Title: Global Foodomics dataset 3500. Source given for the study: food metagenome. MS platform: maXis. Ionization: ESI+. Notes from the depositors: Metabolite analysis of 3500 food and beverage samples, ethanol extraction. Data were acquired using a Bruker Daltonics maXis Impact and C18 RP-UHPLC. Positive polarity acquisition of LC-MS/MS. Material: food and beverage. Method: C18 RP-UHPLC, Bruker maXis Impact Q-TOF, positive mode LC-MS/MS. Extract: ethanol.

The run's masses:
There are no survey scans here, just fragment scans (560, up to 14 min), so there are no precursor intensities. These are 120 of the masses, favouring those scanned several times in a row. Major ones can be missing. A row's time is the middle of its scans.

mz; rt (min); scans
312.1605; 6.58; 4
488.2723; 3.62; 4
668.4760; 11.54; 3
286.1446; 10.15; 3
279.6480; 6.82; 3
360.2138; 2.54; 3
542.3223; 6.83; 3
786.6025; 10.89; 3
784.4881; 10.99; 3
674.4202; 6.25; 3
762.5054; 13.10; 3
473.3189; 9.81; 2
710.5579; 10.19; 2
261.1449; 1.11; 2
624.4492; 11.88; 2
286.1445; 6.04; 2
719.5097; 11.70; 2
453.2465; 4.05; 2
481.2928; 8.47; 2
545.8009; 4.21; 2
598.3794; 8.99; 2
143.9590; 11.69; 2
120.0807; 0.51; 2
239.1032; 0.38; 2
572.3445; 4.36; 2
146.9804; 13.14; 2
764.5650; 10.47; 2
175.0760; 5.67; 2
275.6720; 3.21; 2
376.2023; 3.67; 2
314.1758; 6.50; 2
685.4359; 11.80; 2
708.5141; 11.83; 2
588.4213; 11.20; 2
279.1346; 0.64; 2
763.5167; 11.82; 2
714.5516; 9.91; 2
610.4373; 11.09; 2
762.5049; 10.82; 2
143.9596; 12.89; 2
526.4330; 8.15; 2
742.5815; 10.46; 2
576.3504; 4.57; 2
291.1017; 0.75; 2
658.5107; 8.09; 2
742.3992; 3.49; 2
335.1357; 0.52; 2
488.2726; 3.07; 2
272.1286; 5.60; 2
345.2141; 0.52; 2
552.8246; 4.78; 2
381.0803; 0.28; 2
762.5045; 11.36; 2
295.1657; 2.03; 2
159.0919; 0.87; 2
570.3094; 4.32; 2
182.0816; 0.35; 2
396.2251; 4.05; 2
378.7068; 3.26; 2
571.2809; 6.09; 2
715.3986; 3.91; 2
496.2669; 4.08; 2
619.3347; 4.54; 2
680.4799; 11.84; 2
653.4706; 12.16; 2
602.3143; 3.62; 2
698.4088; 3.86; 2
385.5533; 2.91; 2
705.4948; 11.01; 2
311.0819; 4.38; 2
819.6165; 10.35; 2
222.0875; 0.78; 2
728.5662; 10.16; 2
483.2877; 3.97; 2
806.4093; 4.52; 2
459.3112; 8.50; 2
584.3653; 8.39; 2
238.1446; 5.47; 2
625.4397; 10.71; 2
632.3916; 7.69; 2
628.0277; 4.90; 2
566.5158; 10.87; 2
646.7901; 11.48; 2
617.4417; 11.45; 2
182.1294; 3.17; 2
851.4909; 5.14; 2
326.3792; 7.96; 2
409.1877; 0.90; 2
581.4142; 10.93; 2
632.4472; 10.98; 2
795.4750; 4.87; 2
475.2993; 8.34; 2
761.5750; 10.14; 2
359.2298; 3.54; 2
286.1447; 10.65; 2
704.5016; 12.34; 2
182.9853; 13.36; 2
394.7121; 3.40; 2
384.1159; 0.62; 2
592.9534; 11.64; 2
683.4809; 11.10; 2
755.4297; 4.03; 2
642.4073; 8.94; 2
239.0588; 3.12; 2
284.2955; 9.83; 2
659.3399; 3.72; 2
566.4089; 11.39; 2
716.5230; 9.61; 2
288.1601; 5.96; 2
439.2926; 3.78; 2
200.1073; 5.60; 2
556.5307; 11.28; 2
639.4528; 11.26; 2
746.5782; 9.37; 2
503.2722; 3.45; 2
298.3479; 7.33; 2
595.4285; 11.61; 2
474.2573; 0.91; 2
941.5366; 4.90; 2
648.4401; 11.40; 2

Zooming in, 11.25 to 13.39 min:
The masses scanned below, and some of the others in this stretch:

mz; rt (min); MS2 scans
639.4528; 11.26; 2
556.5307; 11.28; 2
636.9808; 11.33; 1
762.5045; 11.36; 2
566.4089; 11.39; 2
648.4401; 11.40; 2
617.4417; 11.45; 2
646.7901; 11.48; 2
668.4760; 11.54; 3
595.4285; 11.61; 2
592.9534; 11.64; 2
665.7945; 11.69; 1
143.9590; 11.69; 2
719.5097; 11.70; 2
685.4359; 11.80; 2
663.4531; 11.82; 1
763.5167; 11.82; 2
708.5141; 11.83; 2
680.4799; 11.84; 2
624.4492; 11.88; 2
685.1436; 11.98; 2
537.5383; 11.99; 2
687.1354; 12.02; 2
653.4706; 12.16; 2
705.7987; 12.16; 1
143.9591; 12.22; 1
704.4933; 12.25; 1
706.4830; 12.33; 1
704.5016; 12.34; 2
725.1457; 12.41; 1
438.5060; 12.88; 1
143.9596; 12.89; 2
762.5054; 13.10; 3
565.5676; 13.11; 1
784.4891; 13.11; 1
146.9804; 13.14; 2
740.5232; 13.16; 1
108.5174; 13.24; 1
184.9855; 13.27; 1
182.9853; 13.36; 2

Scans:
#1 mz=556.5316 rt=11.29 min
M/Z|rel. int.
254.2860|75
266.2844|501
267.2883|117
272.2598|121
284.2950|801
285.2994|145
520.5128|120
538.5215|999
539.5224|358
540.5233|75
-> Probably Cer 34:0;O3, C34H69NO4, as [M+H]+. Confidence 0.87.
Assigned peaks:
  266.2844 C18H36N+
  272.2598 C16H34NO2+
  284.2950 C18H38NO+
  538.5215 C34H68NO3+ (H2O lost)

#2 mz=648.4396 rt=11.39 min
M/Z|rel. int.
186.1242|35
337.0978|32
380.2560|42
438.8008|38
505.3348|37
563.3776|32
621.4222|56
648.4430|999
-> Tentative composition C39H63NNaO3S+. This scan alone may not settle the call. Confidence 0.67.
Assigned peaks:
  380.2560 C23H35NNaO2+
  505.3348 C31H48NNaOS+•
  648.4430 C39H63NNaO3S+ precursor

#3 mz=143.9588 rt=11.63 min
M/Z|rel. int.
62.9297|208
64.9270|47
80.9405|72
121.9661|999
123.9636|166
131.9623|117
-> Reads as inorganic or metal-containing ion. Confidence 0.80.

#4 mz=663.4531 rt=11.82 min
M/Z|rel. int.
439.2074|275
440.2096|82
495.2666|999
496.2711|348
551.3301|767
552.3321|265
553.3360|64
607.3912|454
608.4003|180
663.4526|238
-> Tris(2,4-di-tert-butylphenyl)phosphate, C42H63O4P, [M+H]+, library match (level 2). SMILES CC(C)(C)c1ccc(OP(=O)(Oc2ccc(C(C)(C)C)cc2C(C)(C)C)Oc2ccc(C(C)(C)C)cc2C(C)(C)C)c(C(C)(C)C)c1.
Assigned peaks:
  495.2666 C30H40O4P+
  551.3301 C34H48O4P+
  607.3912 C38H56O4P+ (C4H8 lost)
  608.4003 C38H57O4P+•
  663.4526 C42H64O4P+ precursor

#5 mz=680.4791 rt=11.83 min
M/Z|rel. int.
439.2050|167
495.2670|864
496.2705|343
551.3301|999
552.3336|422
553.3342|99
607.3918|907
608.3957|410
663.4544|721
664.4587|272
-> Comes out with scan 4, and together they fit one molecule, C42H63O4P, as [M+H]+ there and [M+NH4]+ here. [M+NH4]+ of C42H63O4P, probably Tris(2,4-di-tert-butylphenyl)phosphate, CC(C)(C)c1ccc(OP(=O)(Oc2ccc(C(C)(C)C)cc2C(C)(C)C)Oc2ccc(C(C)(C)C)cc2C(C)(C)C)c(C(C)(C)C)c1. Confidence 0.80. Class: Organic phosphoric acids and derivatives.
Assigned peaks:
  439.2050 C26H32O4P+
  495.2670 C30H40O4P+
  551.3301 C34H48O4P+
  607.3918 C38H56O4P+ (C4H11N lost)
  663.4544 C42H64O4P+ (NH3 lost)
Chance of each structure for C42H63O4P [M+NH4]+:
  Tris(2,4-di-tert-butylphenyl)phosphate, CC(C)(C)c1ccc(OP(=O)(Oc2ccc(C(C)(C)C)cc2C(C)(C)C)Oc2ccc(C(C)(C)C)cc2C(C)(C)C)c(C(C)(C)C)c1, p=0.80
  none of these, p=0.20

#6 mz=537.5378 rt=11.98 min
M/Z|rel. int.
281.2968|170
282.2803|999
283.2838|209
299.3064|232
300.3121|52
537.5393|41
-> [M+H]+ of C34H68N2O2; a weak lead is N-[2-(hexadecanoylamino)ethyl]hexadecanamide, CCCCCCCCCCCCCCCC(=O)NCCNC(=O)CCCCCCCCCCCCCCC or something close to it. Confidence 0.68. Class: Fatty Acyls.
Assigned peaks:
  282.2803 C18H36NO+
  299.3064 C18H39N2O+
  537.5393 C34H69N2O2+ precursor

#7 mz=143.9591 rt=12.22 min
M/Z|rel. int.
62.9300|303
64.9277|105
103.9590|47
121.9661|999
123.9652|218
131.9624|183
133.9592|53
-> Reads as inorganic or metal-containing ion. Confidence 0.80.

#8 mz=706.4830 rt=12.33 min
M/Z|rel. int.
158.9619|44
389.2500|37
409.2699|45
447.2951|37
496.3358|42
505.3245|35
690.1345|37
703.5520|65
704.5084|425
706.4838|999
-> Tentative composition C40H69NO7P+. This scan alone may not settle the call.

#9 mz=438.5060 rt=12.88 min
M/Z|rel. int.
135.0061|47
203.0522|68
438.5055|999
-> Tentative composition C30H64N+. This scan alone may not settle the call.

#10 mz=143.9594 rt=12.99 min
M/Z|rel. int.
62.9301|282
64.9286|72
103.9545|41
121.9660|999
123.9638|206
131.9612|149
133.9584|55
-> Reads as inorganic or metal-containing ion. Confidence 0.80.

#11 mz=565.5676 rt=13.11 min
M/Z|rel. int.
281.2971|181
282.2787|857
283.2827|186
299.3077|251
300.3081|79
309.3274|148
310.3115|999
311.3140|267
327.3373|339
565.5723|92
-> [M+H]+ of C36H72N2O2; probably N-[2-(hexadecanoylamino)ethyl]octadecanamide, CCCCCCCCCCCCCCCCCC(=O)NCCNC(=O)CCCCCCCCCCCCCCC or a near isomer. Confidence 0.71. Class: Fatty Acyls. This scan alone may not settle the call.
Assigned peaks:
  282.2787 C18H36NO+
  309.3274 C20H41N2+
  310.3115 C20H40NO+
  327.3373 C20H43N2O+
  565.5723 C36H73N2O2+ precursor

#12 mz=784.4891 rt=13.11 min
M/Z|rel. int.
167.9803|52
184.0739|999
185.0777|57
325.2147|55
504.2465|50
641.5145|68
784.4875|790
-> Level 4: C45H71NO8P+.
Assigned peaks:
  184.0739 C5H15NO4P+
  641.5145 C41H69O5+
  784.4875 C45H71NO8P+ precursor

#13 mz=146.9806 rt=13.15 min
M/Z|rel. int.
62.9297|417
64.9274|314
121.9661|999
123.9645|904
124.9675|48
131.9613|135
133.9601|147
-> Reads as inorganic or metal-containing ion. Confidence 0.80.

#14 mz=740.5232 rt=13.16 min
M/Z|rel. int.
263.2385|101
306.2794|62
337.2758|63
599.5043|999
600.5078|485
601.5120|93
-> Level 3: PE 36:4 | C41H74NO8P | [M+H]+.
Assigned peaks:
  306.2794 C20H36NO+
  599.5043 C39H67O4+

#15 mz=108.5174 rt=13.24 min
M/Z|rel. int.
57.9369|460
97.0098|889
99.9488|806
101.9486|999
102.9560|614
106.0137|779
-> Reads as inorganic or metal-containing ion. This scan alone may not settle the call. Confidence 0.77.

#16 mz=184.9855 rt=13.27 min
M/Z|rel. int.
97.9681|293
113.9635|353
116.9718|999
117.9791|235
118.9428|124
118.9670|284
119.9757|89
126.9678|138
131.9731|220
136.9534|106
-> Reads as inorganic or metal-containing ion. Confidence 0.80.

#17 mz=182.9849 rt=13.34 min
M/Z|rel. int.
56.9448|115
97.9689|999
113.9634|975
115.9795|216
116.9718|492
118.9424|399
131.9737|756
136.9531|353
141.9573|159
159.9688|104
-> Reads as inorganic or metal-containing ion. Confidence 0.80.

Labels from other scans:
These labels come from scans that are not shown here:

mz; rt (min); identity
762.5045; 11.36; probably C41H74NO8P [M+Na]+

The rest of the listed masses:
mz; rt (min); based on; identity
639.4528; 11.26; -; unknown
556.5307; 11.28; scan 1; likely Cer 34:0;O3, C34H69NO4 [M+H]+
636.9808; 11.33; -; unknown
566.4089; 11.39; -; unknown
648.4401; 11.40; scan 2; tentatively C39H63NNaO3S+
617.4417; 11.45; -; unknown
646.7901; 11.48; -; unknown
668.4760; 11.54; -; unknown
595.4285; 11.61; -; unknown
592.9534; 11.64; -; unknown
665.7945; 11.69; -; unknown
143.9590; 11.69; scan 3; probably an inorganic or metal-containing ion
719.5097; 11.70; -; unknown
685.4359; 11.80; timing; probably [M+Na]+ of the molecule that gives 663.4531 (putatively Tris(2,4-di-tert-butylphenyl)phosphate), usually a lab contaminant
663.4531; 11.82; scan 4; putatively Tris(2,4-di-tert-butylphenyl)phosphate, C42H63O4P [M+H]+, usually a lab contaminant
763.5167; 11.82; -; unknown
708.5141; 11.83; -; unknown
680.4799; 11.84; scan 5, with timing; probably [M+NH4]+ of the molecule that gives 663.4531 (putatively Tris(2,4-di-tert-butylphenyl)phosphate), usually a lab contaminant
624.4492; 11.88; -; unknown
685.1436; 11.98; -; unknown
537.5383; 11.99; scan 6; tentatively N-[2-(hexadecanoylamino)ethyl]hexadecanamide or an isomer, C34H68N2O2 [M+H]+, usually a lab contaminant
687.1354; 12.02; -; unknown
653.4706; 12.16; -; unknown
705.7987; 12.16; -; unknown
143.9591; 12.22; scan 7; probably an inorganic or metal-containing ion
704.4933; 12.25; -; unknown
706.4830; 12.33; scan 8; tentatively C40H69NO7P+
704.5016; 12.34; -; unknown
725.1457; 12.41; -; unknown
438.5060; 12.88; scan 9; tentatively C30H64N+
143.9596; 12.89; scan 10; probably an inorganic or metal-containing ion
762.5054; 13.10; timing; probably [M+Na]+ of the molecule that gives 740.5232 (PE 36:4)
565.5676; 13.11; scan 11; likely N-[2-(hexadecanoylamino)ethyl]octadecanamide or an isomer, C36H72N2O2 [M+H]+, usually a lab contaminant
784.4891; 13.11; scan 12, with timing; C45H71NO8P+, though it may just be [M+2Na-H]+ of the molecule that gives 740.5232 (PE 36:4)
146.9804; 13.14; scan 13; probably an inorganic or metal-containing ion
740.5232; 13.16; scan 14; PE 36:4, C41H74NO8P [M+H]+
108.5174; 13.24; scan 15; probably an inorganic or metal-containing ion
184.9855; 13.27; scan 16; probably an inorganic or metal-containing ion
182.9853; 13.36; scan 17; probably an inorganic or metal-containing ion

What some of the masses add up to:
- At 11.82 min, 3 masses probably come from one molecule, putatively Tris(2,4-di-tert-butylphenyl)phosphate (C42H63O4P), usually a lab contaminant: 663.4531 [M+H]+, 685.4359 [M+Na]+ and 680.4799 [M+NH4]+.
- At 13.16 min, 2 masses probably come from one molecule, PE 36:4 (C41H74NO8P): 740.5232 [M+H]+ and 762.5054 [M+Na]+.